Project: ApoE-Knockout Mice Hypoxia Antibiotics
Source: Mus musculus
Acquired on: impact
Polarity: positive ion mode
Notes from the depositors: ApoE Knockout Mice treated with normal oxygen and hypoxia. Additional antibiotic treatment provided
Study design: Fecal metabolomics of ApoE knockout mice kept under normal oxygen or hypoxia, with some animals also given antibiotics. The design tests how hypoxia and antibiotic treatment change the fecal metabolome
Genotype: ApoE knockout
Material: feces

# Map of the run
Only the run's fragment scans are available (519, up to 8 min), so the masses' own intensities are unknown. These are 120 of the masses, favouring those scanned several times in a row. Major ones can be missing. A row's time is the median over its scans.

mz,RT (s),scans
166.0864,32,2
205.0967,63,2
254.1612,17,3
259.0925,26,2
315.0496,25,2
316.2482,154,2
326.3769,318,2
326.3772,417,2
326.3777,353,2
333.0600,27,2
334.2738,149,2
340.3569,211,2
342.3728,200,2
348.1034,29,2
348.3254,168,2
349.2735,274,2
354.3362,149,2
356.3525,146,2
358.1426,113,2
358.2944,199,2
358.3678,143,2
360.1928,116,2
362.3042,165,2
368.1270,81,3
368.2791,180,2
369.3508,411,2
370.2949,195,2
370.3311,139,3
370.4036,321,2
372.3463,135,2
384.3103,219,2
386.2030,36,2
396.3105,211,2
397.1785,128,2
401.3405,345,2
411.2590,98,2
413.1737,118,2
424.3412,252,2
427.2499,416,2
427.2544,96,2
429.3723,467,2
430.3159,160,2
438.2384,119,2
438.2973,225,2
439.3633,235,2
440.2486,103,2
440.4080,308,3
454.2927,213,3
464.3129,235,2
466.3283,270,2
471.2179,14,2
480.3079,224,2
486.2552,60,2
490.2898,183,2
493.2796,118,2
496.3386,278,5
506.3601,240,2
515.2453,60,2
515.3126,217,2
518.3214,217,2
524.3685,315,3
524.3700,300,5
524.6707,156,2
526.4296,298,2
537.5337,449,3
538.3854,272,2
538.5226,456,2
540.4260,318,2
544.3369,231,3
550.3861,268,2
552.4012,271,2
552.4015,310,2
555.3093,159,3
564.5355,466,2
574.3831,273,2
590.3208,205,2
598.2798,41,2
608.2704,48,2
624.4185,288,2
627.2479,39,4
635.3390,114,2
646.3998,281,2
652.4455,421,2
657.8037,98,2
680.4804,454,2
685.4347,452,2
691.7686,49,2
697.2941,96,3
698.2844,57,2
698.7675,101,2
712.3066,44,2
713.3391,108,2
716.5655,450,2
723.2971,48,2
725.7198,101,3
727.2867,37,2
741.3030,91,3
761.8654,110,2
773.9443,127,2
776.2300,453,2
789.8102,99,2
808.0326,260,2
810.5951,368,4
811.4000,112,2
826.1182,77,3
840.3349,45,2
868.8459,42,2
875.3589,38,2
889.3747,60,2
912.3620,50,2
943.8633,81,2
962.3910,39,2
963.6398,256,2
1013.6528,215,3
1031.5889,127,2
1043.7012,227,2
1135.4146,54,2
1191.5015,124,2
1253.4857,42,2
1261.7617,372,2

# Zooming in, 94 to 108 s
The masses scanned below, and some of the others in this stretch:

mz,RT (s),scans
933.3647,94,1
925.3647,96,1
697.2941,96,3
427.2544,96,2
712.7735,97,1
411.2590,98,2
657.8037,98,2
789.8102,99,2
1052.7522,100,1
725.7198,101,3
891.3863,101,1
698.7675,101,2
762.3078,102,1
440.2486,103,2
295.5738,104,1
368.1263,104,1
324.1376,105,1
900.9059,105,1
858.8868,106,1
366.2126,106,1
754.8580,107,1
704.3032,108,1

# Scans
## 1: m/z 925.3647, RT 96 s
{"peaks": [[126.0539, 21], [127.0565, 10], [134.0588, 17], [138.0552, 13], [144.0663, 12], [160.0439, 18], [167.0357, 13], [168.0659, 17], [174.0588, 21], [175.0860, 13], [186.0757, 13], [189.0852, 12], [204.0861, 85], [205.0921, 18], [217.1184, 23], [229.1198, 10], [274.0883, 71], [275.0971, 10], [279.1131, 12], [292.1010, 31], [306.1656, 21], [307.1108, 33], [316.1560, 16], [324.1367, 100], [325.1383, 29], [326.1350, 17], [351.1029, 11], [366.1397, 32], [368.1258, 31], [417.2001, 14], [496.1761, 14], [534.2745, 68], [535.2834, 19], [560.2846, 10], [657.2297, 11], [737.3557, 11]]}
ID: Fragments with one fitting formula: 168.0659 C8H10NO3+, 138.0552 C7H8NO2+. No confident formula. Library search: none.

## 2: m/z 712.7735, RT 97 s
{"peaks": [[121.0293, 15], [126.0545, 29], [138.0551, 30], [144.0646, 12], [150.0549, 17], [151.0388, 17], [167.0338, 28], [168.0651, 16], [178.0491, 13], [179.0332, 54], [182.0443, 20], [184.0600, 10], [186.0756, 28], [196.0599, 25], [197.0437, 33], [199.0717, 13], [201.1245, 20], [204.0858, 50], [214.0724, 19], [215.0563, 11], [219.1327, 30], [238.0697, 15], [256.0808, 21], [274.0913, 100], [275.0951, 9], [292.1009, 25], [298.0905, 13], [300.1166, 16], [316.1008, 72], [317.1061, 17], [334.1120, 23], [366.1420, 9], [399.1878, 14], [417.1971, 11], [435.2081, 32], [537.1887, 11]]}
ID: Fragments with one fitting formula: 144.0646 C6H10NO3+, 138.0551 C7H8NO2+. No confident formula. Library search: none.

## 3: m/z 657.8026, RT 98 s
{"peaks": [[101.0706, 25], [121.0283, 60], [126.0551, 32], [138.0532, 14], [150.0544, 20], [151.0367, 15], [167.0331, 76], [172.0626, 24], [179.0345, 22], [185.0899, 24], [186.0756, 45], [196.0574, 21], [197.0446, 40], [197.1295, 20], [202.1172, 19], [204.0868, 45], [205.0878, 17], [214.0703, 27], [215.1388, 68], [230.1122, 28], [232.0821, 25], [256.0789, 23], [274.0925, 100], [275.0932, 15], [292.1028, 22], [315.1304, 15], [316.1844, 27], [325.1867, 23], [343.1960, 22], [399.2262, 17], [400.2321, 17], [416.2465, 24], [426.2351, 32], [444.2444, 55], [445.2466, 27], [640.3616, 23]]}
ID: Fragments with one fitting formula: 126.0551 C6H8NO2+, 101.0706 C4H9N2O+. No confident formula. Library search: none.

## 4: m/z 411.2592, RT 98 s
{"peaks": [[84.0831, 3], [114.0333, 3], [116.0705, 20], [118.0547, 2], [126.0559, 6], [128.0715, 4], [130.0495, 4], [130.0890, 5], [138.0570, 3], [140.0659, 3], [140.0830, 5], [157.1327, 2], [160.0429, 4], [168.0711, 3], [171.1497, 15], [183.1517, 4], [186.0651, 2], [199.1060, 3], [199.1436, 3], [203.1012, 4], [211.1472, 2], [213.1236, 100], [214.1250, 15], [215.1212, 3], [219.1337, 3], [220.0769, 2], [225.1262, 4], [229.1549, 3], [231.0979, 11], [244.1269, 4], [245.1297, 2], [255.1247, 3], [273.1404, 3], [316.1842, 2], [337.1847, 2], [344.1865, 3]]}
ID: [M+H]+ of C20H34N4O5; a weak lead is CC(C)C(N)C(=O)NC(C(=O)N1CCCC1C(=O)N1CCCC1C(=O)O)C(C)C or something close to it. (p = 0.69). Likely class: Polypeptides.
Peak assignments:
m/z 116.0705 C5H10NO2+
m/z 171.1497 C9H19N2O+
m/z 203.1012 C8H15N2O4+
m/z 213.1236 C10H17N2O3+
m/z 225.1262 C16H17O+
m/z 231.0979 C9H15N2O5+

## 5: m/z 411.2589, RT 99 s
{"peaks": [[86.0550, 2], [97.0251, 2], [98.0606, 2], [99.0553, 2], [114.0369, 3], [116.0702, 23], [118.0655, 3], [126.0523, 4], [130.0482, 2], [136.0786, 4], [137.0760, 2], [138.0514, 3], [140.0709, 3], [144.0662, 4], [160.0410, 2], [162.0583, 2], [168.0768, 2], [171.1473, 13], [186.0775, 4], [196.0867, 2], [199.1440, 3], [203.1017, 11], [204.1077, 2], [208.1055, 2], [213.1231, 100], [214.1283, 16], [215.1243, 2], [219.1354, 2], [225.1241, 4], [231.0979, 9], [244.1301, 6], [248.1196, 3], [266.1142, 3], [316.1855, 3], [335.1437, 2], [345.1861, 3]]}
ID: [M+H]+ of C20H34N4O5; a weak lead is CC(C)C(N)C(=O)NC(C(=O)N1CCCC1C(=O)N1CCCC1C(=O)O)C(C)C or something close to it. (p = 0.68). Likely class: Polypeptides.
Peak assignments:
m/z 116.0702 C5H10NO2+
m/z 203.1017 C8H15N2O4+
m/z 213.1231 C10H17N2O3+
m/z 231.0979 C9H15N2O5+

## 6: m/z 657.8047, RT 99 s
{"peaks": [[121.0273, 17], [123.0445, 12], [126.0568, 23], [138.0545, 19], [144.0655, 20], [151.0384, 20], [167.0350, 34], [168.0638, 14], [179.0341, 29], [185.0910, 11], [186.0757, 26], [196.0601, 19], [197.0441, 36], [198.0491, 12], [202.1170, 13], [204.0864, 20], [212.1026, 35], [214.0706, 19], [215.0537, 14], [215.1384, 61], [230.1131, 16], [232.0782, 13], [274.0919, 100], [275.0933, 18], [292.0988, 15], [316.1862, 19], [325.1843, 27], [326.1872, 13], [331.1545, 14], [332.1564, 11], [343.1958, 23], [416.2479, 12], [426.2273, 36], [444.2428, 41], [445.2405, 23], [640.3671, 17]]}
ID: Fragments with one fitting formula: 144.0655 C6H10NO3+, 123.0445 C7H7O2+. No confident formula. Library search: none.

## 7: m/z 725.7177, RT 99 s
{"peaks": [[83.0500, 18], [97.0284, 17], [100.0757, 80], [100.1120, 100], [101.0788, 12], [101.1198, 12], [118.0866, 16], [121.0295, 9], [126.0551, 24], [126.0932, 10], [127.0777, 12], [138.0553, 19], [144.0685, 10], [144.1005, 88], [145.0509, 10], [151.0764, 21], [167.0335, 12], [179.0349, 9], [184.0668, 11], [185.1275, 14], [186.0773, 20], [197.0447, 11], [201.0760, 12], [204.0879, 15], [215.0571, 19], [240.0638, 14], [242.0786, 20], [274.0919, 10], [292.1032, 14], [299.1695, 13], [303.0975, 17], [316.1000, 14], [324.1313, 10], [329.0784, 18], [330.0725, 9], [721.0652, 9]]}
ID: Fragments with one fitting formula: 138.0553 C7H8NO2+, 126.0551 C6H8NO2+, 118.0866 C5H12NO2+, 100.1120 C6H14N+, 100.0757 C5H10NO+. No confident formula. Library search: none.

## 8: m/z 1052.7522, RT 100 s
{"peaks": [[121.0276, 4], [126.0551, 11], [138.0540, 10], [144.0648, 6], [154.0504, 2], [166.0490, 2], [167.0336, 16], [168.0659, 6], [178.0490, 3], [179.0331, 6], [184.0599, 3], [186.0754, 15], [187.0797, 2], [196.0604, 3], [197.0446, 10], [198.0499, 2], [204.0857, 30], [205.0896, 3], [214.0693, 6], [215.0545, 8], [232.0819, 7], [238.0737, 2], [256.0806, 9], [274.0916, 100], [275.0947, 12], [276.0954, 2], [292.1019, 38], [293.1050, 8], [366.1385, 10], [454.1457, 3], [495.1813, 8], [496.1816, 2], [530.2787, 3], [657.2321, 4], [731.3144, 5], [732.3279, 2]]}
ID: Fragments with one fitting formula: 168.0659 C8H10NO3+, 144.0648 C6H10NO3+, 126.0551 C6H8NO2+. No confident formula. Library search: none.

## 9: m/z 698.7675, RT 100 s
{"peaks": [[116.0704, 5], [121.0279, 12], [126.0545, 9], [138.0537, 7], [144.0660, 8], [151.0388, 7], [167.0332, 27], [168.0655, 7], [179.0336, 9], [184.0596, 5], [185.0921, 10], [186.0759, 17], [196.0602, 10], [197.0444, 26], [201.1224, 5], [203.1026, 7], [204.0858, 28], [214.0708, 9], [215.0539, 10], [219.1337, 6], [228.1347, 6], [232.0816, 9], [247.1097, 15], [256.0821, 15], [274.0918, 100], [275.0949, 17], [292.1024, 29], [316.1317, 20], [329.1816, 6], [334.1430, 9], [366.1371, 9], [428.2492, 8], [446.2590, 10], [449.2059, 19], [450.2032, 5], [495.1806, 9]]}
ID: Fragments with one fitting formula: 168.0655 C8H10NO3+, 144.0660 C6H10NO3+. No confident formula. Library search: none.

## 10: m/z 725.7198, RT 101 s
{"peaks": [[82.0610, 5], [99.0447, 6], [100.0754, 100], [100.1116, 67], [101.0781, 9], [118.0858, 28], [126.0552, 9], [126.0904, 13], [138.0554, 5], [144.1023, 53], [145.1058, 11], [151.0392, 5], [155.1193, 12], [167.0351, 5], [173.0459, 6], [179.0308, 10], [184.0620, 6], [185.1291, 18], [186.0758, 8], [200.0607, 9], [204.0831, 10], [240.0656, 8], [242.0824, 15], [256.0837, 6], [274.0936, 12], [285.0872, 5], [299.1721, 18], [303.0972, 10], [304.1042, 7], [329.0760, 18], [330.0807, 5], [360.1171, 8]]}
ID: Fragments with one fitting formula: 144.1023 C7H14NO2+, 138.0554 C7H8NO2+, 126.0552 C6H8NO2+, 118.0858 C5H12NO2+, 100.1116 C6H14N+, 99.0447 C5H7O2+. No confident formula. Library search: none.

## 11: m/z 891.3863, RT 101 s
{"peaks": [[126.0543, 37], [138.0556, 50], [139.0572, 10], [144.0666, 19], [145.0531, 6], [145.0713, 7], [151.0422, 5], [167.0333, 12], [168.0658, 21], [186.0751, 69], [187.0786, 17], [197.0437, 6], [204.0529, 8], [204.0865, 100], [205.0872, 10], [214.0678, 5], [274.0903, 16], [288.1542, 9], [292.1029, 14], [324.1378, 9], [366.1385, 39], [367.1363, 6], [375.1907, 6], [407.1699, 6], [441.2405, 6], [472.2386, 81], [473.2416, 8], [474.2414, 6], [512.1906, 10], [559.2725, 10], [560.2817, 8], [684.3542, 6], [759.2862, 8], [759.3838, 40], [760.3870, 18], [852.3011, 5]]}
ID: Fragments with one fitting formula: 168.0658 C8H10NO3+, 138.0556 C7H8NO2+. No confident formula. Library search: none.

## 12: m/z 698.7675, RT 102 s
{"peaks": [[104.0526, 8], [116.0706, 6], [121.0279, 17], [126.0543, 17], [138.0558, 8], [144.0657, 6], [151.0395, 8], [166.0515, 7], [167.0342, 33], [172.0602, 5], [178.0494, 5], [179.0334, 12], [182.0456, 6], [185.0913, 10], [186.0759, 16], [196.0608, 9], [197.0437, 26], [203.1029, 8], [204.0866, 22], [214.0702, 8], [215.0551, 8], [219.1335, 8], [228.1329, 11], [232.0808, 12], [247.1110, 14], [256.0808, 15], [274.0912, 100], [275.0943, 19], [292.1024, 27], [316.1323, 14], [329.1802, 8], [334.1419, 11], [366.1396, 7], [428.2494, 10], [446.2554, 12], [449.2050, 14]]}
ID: Fragments with one fitting formula: 144.0657 C6H10NO3+, 116.0706 C5H10NO2+. No confident formula. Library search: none.

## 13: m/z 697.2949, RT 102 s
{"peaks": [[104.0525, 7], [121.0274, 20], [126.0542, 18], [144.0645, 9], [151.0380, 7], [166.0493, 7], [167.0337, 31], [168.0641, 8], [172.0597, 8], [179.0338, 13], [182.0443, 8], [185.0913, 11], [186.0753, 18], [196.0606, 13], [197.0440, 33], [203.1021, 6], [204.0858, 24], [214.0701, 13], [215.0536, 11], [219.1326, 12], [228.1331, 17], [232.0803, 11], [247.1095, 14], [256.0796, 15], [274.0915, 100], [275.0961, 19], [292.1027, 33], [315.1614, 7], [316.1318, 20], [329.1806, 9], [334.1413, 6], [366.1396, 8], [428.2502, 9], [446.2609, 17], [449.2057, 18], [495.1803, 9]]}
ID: Fragments with one fitting formula: 144.0645 C6H10NO3+. No confident formula. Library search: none.

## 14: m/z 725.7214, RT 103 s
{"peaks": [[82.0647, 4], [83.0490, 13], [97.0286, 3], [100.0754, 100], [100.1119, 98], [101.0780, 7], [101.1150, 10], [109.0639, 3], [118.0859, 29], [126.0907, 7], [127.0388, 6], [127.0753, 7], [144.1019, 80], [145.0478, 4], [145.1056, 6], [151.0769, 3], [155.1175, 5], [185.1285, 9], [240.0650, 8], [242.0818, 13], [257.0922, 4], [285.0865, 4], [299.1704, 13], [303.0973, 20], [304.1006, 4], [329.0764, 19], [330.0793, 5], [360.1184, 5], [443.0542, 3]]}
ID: Fragments with one fitting formula: 144.1019 C7H14NO2+, 127.0753 C7H11O2+, 118.0859 C5H12NO2+, 100.1119 C6H14N+. No confident formula. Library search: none.

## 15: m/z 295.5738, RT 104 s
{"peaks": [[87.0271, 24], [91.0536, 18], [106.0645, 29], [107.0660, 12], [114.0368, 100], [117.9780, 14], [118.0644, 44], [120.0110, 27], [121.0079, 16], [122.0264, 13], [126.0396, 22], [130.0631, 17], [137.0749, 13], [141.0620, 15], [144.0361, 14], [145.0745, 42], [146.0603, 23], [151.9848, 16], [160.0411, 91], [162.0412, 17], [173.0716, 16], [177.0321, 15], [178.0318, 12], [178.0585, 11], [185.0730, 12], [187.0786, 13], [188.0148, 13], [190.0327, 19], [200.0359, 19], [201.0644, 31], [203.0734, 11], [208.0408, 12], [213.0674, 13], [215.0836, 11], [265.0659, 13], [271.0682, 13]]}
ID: Fragments with one fitting formula: 91.0536 C7H7+. Often a marker: 91.0536 (benzyl or tropylium); isomers are possible. No confident formula. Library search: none.

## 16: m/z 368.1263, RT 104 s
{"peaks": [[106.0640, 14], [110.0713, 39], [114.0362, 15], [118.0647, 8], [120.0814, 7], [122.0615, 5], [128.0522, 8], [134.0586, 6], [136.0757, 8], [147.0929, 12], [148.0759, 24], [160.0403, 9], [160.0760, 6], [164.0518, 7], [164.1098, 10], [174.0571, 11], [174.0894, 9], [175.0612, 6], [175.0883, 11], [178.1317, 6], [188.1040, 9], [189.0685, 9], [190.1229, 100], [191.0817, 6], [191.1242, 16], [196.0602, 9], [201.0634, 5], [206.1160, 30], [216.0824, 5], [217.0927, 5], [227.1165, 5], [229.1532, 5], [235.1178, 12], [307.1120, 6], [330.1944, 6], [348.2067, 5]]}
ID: Best ion formula, uncertain: C16H22N3O5S+. (p = 0.68).
Peak assignments:
m/z 106.0640 C7H8N+
m/z 110.0713 C5H8N3+
m/z 114.0362 C5H8NS+
m/z 118.0647 C8H8N+
m/z 120.0814 C8H10N+
m/z 128.0522 C6H10NS+
m/z 136.0757 C8H10NO+
m/z 148.0759 C9H10NO+
m/z 160.0760 C10H10NO+
m/z 164.0518 C9H10NS+
m/z 174.0571 C7H12NO2S+
m/z 190.1229 C12H16NO+
m/z 191.0817 C10H11N2O2+
m/z 196.0602 C9H10NO4+
m/z 206.1160 C12H16NO2+
m/z 216.0824 C13H14NS+
m/z 227.1165 C14H15N2O+
m/z 307.1120 C15H19N2O3S+
Possible structures for C16H21N3O5S [M+H]+ (probability):
CC1(C)SC(C(NC(=O)C(N)c2ccccc2)C(=O)O)NC1C(=O)O 0.39
CC1(C)SC(C(NC(=O)C(N)c2ccccc2)C2OO2)NC1C(=O)O 0.03
CC(C)(S)C(N=CC(NC(=O)C(N)c1ccccc1)C(=O)O)C(=O)O (in silico) 0.03
none of these 0.55

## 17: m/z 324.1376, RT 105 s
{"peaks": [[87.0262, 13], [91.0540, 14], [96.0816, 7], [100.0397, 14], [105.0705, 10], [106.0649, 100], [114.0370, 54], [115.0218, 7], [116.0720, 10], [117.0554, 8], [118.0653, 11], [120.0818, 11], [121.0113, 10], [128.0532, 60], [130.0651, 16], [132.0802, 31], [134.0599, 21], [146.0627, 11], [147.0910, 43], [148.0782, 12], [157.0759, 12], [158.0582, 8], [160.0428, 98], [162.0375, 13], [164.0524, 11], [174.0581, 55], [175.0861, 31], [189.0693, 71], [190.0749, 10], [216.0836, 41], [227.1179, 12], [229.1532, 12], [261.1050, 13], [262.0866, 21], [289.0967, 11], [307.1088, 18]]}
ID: [M+H]+ of C15H21N3O3S, probably CC1(C)SC(CNC(=O)C(N)c2ccccc2)NC1C(=O)O. (p = 0.77).
Peak assignments:
m/z 87.0262 C4H7S+
m/z 91.0540 C7H7+ benzyl/tropylium
m/z 96.0816 C6H10N+
m/z 100.0397 C4H6NO2+
m/z 105.0705 C8H9+
m/z 106.0649 C7H8N+ (piece *C(N)c1ccccc1)
m/z 114.0370 C5H8NS+
m/z 115.0218 C5H7OS+
m/z 118.0653 C8H8N+
m/z 121.0113 C7H5S+
m/z 128.0532 C6H10NS+
m/z 130.0651 C9H8N+
m/z 132.0802 C9H10N+
m/z 134.0599 C8H8NO+ (piece *C(=O)C(N)c1ccccc1)
m/z 146.0627 C6H12NOS+
m/z 147.0910 C9H11N2+
m/z 148.0782 C6H14NOS+
m/z 157.0759 C10H9N2+
m/z 160.0428 C6H10NO2S+ (piece *C1NC(C(=O)O)C(C)(C)S1)
m/z 162.0375 C9H8NS+
m/z 164.0524 C9H10NS+
m/z 174.0581 C7H12NO2S+ (piece *CC1NC(C(=O)O)C(C)(C)S1)
m/z 175.0861 C10H11N2O+
m/z 189.0693 C7H13N2O2S+ (piece *NCC1NC(C(=O)O)C(C)(C)S1)
m/z 216.0836 C13H14NS+
m/z 227.1179 C14H15N2O+
m/z 261.1050 C14H17N2OS+
m/z 307.1088 C15H19N2O3S+
Possible structures for C15H21N3O3S [M+H]+ (probability):
CC1(C)SC(CNC(=O)C(N)c2ccccc2)NC1C(=O)O 0.77
none of these 0.23

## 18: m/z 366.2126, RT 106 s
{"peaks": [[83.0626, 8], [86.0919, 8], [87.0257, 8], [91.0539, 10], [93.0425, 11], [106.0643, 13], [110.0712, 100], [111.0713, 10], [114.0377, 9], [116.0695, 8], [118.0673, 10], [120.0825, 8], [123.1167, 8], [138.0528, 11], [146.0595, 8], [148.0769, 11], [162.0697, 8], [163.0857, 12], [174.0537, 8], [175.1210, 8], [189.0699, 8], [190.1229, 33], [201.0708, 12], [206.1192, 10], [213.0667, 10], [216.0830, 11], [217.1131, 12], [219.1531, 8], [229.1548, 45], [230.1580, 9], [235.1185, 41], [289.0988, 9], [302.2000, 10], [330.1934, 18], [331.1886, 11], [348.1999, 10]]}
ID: Likely formula C17H27N5O4 ([M+H]+, ion C17H28N5O4+). (p = 0.94).
Peak assignments:
m/z 91.0539 C7H7+
m/z 106.0643 C7H8N+
m/z 110.0712 C5H8N3+
m/z 116.0695 C5H10NO2+
m/z 123.1167 C9H15+
m/z 138.0528 C5H6N4O+•
m/z 146.0595 C9H8NO+
m/z 163.0857 C9H11N2O+
m/z 174.0537 C10H8NO2+
m/z 190.1229 C12H16NO+
m/z 229.1548 C11H21N2O3+
m/z 235.1185 C11H15N4O2+
m/z 330.1934 C17H24N5O2+
Possible structures for C17H27N5O4 [M+H]+ (probability):
CC(C)CC(NC(=O)C1CCCN1C(=O)C(N)Cc1cnc[nH]1)C(=O)O 0.10
CCC(C)C(NC(=O)C1CCCN1C(=O)C(N)Cc1cnc[nH]1)C(=O)O 0.04
none of these 0.86

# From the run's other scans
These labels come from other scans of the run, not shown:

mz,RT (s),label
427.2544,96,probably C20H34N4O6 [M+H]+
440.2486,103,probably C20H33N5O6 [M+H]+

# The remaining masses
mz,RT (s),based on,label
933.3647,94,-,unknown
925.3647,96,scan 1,unknown
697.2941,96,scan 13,unknown
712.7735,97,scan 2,unknown
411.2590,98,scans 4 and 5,"tentatively CC(C)C(N)C(=O)NC(C(=O)N1CCCC1C(=O)N1CCCC1C(=O)O)C(C)C or an isomer, C20H34N4O5 [M+H]+"
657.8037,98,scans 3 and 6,unknown
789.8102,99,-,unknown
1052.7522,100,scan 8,unknown
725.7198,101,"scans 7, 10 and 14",unknown
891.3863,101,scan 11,unknown
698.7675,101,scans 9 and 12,unknown
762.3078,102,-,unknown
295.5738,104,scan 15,unknown
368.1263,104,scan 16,tentatively C16H22N3O5S+
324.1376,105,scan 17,"likely CC1(C)SC(CNC(=O)C(N)c2ccccc2)NC1C(=O)O, C15H21N3O3S [M+H]+"
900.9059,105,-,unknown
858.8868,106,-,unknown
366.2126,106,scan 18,probably C17H27N5O4 [M+H]+
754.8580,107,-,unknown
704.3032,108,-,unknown